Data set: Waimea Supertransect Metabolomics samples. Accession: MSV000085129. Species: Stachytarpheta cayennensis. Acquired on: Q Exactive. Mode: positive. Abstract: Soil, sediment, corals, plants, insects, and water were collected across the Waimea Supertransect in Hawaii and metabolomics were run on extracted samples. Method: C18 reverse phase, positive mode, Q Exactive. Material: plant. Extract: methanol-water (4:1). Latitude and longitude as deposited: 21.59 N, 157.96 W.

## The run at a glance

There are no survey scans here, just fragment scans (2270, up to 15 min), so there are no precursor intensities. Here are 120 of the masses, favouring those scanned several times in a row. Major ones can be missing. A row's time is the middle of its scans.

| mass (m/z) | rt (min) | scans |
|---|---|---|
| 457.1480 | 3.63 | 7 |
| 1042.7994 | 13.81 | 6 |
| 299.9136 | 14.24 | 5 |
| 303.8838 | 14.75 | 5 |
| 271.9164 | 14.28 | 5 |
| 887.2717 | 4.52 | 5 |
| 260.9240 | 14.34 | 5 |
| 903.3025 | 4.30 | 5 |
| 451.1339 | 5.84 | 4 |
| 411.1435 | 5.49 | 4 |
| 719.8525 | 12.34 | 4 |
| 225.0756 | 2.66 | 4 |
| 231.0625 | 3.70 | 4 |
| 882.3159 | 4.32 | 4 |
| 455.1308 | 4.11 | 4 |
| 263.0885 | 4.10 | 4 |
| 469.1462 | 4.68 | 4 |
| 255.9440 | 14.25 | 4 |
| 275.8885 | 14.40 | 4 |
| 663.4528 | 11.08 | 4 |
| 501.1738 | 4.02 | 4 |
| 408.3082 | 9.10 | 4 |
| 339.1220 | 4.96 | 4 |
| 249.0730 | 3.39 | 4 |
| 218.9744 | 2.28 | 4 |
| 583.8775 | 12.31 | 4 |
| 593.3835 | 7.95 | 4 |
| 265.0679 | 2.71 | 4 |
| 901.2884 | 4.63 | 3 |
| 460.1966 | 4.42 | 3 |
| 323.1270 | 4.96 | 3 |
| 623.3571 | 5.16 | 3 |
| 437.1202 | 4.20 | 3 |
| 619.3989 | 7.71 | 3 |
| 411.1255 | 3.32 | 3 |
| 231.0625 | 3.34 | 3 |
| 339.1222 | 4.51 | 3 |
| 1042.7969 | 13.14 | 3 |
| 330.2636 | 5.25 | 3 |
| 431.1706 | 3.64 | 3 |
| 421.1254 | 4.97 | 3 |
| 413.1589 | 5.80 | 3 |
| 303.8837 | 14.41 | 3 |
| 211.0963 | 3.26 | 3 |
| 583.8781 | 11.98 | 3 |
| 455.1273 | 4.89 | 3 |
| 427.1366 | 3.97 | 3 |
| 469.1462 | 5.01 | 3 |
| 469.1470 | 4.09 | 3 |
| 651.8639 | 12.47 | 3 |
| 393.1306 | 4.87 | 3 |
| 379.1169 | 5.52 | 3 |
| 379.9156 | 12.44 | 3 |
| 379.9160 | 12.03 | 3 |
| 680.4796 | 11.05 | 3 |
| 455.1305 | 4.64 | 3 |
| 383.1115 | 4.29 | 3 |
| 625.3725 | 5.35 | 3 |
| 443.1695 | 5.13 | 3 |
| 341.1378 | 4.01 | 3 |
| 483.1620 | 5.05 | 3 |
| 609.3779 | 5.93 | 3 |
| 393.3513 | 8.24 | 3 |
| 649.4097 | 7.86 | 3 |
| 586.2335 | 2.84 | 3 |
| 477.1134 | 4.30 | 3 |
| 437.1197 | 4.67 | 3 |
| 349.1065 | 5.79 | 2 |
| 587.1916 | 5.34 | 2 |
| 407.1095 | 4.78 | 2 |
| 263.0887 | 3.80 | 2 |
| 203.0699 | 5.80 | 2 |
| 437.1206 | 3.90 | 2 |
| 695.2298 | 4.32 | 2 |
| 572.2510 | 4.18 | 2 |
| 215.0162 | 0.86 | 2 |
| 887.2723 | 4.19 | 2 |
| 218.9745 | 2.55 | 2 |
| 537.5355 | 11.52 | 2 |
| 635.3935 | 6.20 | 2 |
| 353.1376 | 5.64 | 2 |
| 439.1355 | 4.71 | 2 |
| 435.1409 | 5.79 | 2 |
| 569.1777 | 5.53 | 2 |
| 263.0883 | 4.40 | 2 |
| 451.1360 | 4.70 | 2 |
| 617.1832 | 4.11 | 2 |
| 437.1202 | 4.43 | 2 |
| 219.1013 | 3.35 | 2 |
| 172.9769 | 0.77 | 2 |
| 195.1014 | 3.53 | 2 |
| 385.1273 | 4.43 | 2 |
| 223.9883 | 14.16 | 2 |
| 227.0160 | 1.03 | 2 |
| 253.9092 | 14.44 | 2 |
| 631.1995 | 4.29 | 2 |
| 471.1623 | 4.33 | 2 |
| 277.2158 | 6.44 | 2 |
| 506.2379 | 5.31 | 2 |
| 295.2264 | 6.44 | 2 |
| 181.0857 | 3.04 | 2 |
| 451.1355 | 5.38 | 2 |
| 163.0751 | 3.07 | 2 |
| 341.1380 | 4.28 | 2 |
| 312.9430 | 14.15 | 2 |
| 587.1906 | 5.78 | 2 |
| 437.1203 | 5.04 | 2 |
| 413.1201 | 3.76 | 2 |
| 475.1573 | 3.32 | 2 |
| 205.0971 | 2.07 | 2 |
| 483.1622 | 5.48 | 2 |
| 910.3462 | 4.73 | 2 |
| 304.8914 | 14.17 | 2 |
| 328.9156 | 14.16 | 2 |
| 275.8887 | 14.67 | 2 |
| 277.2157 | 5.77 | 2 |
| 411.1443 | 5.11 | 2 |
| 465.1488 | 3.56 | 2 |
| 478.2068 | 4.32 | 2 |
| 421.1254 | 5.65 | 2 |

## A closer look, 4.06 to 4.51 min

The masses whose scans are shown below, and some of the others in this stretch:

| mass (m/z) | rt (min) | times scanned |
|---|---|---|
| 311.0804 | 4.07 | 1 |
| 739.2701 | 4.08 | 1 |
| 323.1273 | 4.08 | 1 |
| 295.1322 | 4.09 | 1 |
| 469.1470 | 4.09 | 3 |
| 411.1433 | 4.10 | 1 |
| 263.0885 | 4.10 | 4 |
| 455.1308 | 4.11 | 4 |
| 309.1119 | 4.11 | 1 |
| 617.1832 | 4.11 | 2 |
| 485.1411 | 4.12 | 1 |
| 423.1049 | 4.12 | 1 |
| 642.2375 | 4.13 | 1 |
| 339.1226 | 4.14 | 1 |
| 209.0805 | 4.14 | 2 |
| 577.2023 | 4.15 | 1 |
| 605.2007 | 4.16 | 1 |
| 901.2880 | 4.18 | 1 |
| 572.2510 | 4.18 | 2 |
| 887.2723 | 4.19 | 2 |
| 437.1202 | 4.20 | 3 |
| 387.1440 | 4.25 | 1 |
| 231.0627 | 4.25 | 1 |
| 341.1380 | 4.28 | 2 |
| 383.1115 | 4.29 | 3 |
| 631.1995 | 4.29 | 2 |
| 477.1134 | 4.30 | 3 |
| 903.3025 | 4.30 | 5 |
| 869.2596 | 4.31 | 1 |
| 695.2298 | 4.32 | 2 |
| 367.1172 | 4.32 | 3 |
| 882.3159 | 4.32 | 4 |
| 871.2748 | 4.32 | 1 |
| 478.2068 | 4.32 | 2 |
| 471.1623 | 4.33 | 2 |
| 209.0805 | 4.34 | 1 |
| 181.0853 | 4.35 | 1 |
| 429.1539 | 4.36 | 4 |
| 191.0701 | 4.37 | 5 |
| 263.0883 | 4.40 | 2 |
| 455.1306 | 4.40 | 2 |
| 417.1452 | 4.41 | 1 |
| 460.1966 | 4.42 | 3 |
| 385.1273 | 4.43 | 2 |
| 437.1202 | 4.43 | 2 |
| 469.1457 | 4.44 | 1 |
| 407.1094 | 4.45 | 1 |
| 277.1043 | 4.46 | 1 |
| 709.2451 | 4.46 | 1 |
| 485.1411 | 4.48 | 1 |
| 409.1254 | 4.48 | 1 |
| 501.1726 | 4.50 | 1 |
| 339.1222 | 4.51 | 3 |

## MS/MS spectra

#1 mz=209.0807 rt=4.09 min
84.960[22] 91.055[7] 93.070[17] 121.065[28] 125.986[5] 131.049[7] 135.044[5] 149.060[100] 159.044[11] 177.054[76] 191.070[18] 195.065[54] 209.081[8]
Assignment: Fragment formulas: 195.065 C10H11O4+, 191.070 C11H11O3+, 177.054 C10H9O3+, 149.060 C9H9O2+, 121.065 C8H9O+, 93.070 C7H9+. Composition C11H13O4+; not identified further.

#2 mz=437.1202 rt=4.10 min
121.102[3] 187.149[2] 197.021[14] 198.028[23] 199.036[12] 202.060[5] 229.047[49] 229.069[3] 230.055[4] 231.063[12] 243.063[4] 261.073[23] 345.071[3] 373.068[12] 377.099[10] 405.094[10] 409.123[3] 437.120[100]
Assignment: Peaks explained: 261.073 C12H14NaO5+, 229.047 C11H10NaO4+. Likely formula C22H22O8 ([M+Na]+, ion C22H22NaO8+).

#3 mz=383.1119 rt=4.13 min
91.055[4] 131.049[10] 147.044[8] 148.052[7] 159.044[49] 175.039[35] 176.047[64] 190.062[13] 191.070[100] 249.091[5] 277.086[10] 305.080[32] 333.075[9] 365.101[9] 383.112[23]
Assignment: Peaks explained: 305.080 C19H13O4+, 277.086 C18H13O3+, 191.070 C11H11O3+, 175.039 C10H7O3+, 159.044 C10H7O2+, 131.049 C9H7O+. Composition C21H19O7+; not identified further.

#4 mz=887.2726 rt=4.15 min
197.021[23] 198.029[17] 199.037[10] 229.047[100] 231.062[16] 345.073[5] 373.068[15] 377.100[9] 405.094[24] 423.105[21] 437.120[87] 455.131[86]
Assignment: Fragments: 437.120 C22H22NaO8+, 229.047 C11H10NaO4+. Ion formula probably C44H48NaO18+.

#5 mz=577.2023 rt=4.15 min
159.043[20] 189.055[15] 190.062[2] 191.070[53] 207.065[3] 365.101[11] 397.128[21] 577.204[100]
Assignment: Likely formula C30H34O10 ([M+Na]+, ion C30H34NaO10+). This ion alone may not settle the call.

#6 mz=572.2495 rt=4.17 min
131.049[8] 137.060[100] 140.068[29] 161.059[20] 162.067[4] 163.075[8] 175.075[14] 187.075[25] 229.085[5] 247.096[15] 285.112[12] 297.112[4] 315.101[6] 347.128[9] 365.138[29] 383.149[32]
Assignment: Peaks explained: 383.149 C22H23O6+, 137.060 C8H9O2+. Likely formula C30H34O10 ([M+NH4]+, ion C30H38NO10+).

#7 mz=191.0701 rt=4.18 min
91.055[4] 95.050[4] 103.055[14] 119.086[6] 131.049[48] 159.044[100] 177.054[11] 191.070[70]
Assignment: Peaks explained: 177.054 C10H9O3+, 159.044 C10H7O2+, 131.049 C9H7O+, 119.086 C9H11+, 103.055 C8H7+, 95.050 C6H7O+. Composition C11H11O3+; not identified further.

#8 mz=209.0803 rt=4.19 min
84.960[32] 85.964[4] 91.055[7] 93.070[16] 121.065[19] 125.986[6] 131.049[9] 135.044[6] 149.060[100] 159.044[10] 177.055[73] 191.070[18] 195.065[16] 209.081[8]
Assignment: Fragment formulas: 195.065 C10H11O4+, 191.070 C11H11O3+, 177.055 C10H9O3+, 149.060 C9H9O2+, 121.065 C8H9O+, 93.070 C7H9+. Composition C11H13O4+; not identified further.

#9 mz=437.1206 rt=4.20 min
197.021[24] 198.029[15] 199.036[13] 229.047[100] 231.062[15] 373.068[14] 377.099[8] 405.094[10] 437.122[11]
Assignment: Likely formula C22H22O8 ([M+Na]+, ion C22H22NaO8+).

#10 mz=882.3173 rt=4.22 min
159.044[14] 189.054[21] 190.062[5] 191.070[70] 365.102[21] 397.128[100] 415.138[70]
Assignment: Ion formula probably C44H52NO18+. This ion alone may not settle the call.

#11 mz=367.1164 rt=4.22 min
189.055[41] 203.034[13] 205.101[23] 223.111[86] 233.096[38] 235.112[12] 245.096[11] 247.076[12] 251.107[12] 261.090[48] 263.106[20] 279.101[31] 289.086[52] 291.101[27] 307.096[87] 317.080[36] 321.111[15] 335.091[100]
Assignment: Fragment formulas: 307.096 C19H15O4+, 223.111 C16H15O+. Composition C21H19O6+; not identified further.

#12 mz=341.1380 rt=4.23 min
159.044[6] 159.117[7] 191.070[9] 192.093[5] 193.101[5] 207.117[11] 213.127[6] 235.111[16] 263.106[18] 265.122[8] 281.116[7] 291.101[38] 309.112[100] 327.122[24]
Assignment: Composition C20H21O5+; not identified further.

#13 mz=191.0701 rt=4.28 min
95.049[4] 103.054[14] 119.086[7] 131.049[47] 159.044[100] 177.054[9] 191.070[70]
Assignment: Assigned ions: 177.054 C10H9O3+, 159.044 C10H7O2+, 131.049 C9H7O+, 119.086 C9H11+, 103.054 C8H7+, 95.049 C6H7O+. Composition C11H11O3+; not identified further. Possibly formed in the source.

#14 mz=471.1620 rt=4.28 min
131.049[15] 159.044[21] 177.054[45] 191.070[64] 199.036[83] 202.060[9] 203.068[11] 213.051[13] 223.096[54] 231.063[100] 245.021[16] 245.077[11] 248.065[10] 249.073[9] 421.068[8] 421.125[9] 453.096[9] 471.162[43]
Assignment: Ion formula probably C23H28NaO9+. This ion alone may not settle the call.

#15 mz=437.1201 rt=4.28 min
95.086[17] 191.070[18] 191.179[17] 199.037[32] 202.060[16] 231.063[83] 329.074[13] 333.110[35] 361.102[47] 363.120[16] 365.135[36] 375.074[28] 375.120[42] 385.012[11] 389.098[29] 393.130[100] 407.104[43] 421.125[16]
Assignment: Assigned product ions: 375.120 C21H20NaO5+, 365.135 C20H22NaO5+, 231.063 C11H12NaO4+. Ion formula probably C22H22NaO8+.

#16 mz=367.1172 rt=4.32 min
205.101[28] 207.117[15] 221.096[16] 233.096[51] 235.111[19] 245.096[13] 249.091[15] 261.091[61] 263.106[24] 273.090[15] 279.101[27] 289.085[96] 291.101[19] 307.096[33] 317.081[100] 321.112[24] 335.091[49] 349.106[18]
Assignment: Fragments: 317.081 C20H13O4+, 289.085 C19H13O3+, 261.091 C18H13O2+, 233.096 C17H13O+. Composition C21H19O6+; not identified further.

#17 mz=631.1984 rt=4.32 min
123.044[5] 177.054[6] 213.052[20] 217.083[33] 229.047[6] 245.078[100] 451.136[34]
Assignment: Fragments: 451.136 C23H24NaO8+, 245.078 C12H14NaO4+, 217.083 C11H14NaO3+. Likely formula C29H36O14 ([M+Na]+, ion C29H36NaO14+).

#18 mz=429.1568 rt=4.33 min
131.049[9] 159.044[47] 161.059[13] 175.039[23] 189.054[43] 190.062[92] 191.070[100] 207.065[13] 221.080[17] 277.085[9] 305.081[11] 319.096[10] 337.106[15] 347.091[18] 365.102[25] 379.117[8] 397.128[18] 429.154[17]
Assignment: Likely calcium adduct ion: CaC16H34O8Cl+.

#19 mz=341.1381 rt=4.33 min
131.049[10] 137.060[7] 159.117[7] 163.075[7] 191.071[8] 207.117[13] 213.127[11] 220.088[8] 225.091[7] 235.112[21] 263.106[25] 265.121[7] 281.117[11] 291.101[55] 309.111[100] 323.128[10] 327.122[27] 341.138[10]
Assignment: Peaks explained: 291.101 C19H15O3+, 263.106 C18H15O2+. Likely formula C20H20O5 ([M+H]+, ion C20H21O5+).

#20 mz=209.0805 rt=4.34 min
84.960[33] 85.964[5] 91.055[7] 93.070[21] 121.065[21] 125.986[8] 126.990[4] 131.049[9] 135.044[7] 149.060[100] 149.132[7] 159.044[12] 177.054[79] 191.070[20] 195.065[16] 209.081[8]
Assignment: Composition C11H13O4+; not identified further.

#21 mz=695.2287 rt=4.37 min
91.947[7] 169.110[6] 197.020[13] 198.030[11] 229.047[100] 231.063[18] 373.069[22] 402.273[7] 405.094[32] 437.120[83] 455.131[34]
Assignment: Tentative formulas, best first: C32H43N2O11S2+ 0.08.

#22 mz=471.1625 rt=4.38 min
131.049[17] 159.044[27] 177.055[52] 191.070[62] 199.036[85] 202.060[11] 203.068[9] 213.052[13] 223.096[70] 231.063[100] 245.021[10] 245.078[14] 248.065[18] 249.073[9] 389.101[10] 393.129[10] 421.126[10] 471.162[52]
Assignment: Tentative formulas, best first: C23H28NaO9+ 0.60. If right, neutral C23H28O9, [M+Na]+. Assuming C23H28NaO9+: peaks explained: 231.063 C11H12NaO4+, 223.096 C12H15O4+, 199.036 C10H8NaO3+, 191.070 C11H11O3+.

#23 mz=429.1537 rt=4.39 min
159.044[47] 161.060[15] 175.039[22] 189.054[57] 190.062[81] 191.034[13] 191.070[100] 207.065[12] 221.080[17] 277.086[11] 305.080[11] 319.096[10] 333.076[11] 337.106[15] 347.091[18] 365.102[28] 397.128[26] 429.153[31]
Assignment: Assigned ions: 191.070 C11H11O3+, 189.054 C11H9O3+, 159.044 C10H7O2+. Likely formula C23H24O8 ([M+H]+, ion C23H25O8+).
Candidates for C23H24O8 [M+H]+, with the chance of each: COC(=O)C=Cc1ccc(OCOc2ccc(C=CC(=O)OC)cc2OC)c(OC)c1, p=0.18; COC(=O)C=Cc1cc(OC)c2c(c1)C(C(=O)OC)C(c1ccc(OC)c(OC)c1)O2, p=0.07; other, p=0.75

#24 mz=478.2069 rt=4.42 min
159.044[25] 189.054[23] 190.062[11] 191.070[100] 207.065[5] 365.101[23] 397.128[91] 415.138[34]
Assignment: Assigned ions: 415.138 C22H23O8+, 397.128 C22H21O7+, 365.101 C21H17O6+, 191.070 C11H11O3+, 189.054 C11H9O3+, 159.044 C10H7O2+. Likely formula C24H28O9 ([M+NH4]+, ion C24H32NO9+).

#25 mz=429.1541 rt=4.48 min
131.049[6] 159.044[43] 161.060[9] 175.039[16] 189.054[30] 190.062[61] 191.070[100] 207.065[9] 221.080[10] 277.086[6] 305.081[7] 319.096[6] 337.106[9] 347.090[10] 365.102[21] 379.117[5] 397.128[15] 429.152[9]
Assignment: Peaks explained: 365.102 C21H17O6+, 191.070 C11H11O3+, 189.054 C11H9O3+, 159.044 C10H7O2+. Likely formula C23H24O8 ([M+H]+, ion C23H25O8+).
Candidates for C23H24O8 [M+H]+, with the chance of each: COC(=O)C=Cc1ccc(OCOc2ccc(C=CC(=O)OC)cc2OC)c(OC)c1, p=0.18; COC(=O)C=Cc1cc(OC)c2c(c1)C(C(=O)OC)C(c1ccc(OC)c(OC)c1)O2, p=0.07; other, p=0.75

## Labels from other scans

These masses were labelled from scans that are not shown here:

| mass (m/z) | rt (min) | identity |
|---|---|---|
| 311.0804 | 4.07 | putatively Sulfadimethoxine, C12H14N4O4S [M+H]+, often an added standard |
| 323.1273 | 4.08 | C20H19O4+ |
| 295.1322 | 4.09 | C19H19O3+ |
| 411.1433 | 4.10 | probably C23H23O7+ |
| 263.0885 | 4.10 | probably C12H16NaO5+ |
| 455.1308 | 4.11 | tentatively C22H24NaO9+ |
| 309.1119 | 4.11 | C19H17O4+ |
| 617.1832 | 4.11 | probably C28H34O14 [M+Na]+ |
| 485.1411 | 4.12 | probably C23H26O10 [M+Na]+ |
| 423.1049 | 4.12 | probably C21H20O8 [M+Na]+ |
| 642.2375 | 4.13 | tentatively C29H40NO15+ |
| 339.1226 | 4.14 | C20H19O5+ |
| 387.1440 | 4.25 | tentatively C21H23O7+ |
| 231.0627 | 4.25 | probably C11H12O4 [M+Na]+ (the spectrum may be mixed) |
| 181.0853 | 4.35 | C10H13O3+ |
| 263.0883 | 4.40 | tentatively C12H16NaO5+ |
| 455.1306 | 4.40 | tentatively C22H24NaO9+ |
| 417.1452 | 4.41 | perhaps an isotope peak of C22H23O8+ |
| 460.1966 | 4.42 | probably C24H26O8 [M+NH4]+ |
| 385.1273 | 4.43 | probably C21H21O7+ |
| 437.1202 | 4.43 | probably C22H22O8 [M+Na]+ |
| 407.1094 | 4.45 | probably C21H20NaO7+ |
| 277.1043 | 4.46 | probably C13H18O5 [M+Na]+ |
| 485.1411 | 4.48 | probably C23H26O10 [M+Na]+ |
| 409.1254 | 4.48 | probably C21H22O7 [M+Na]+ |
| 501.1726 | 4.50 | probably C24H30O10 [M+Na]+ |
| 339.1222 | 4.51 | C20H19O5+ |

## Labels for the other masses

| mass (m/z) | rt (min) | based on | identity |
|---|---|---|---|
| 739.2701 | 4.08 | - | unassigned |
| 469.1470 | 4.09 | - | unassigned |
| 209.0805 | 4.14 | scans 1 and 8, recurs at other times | C11H13O4+ (perhaps background, or a peak's tail) |
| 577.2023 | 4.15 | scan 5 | probably C30H34O10 [M+Na]+ |
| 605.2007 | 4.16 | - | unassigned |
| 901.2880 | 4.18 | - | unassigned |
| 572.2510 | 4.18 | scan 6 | probably C30H34O10 [M+NH4]+ |
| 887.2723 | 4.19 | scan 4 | tentatively C44H48NaO18+ |
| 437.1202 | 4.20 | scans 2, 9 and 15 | probably C22H22O8 [M+Na]+ |
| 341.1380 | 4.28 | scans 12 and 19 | probably C20H20O5 [M+H]+ |
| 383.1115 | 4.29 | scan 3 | C21H19O7+ |
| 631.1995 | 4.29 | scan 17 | probably C29H36O14 [M+Na]+ |
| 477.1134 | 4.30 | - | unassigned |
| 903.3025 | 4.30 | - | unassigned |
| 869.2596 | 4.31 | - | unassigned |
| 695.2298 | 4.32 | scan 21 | unassigned |
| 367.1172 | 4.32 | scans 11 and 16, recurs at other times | C21H19O6+ (perhaps background, or a peak's tail) |
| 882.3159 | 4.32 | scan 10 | tentatively C44H52NO18+ |
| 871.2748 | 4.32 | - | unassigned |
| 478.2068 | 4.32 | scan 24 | probably C24H28O9 [M+NH4]+ |
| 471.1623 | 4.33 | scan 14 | tentatively C23H28NaO9+ |
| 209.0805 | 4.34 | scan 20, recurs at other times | C11H13O4+ (perhaps background, or a peak's tail) |
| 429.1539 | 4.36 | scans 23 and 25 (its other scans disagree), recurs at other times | probably C23H24O8 [M+H]+ (perhaps background, or a peak's tail) |
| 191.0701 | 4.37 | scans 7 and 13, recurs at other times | C11H11O3+ (perhaps background, or a peak's tail) |
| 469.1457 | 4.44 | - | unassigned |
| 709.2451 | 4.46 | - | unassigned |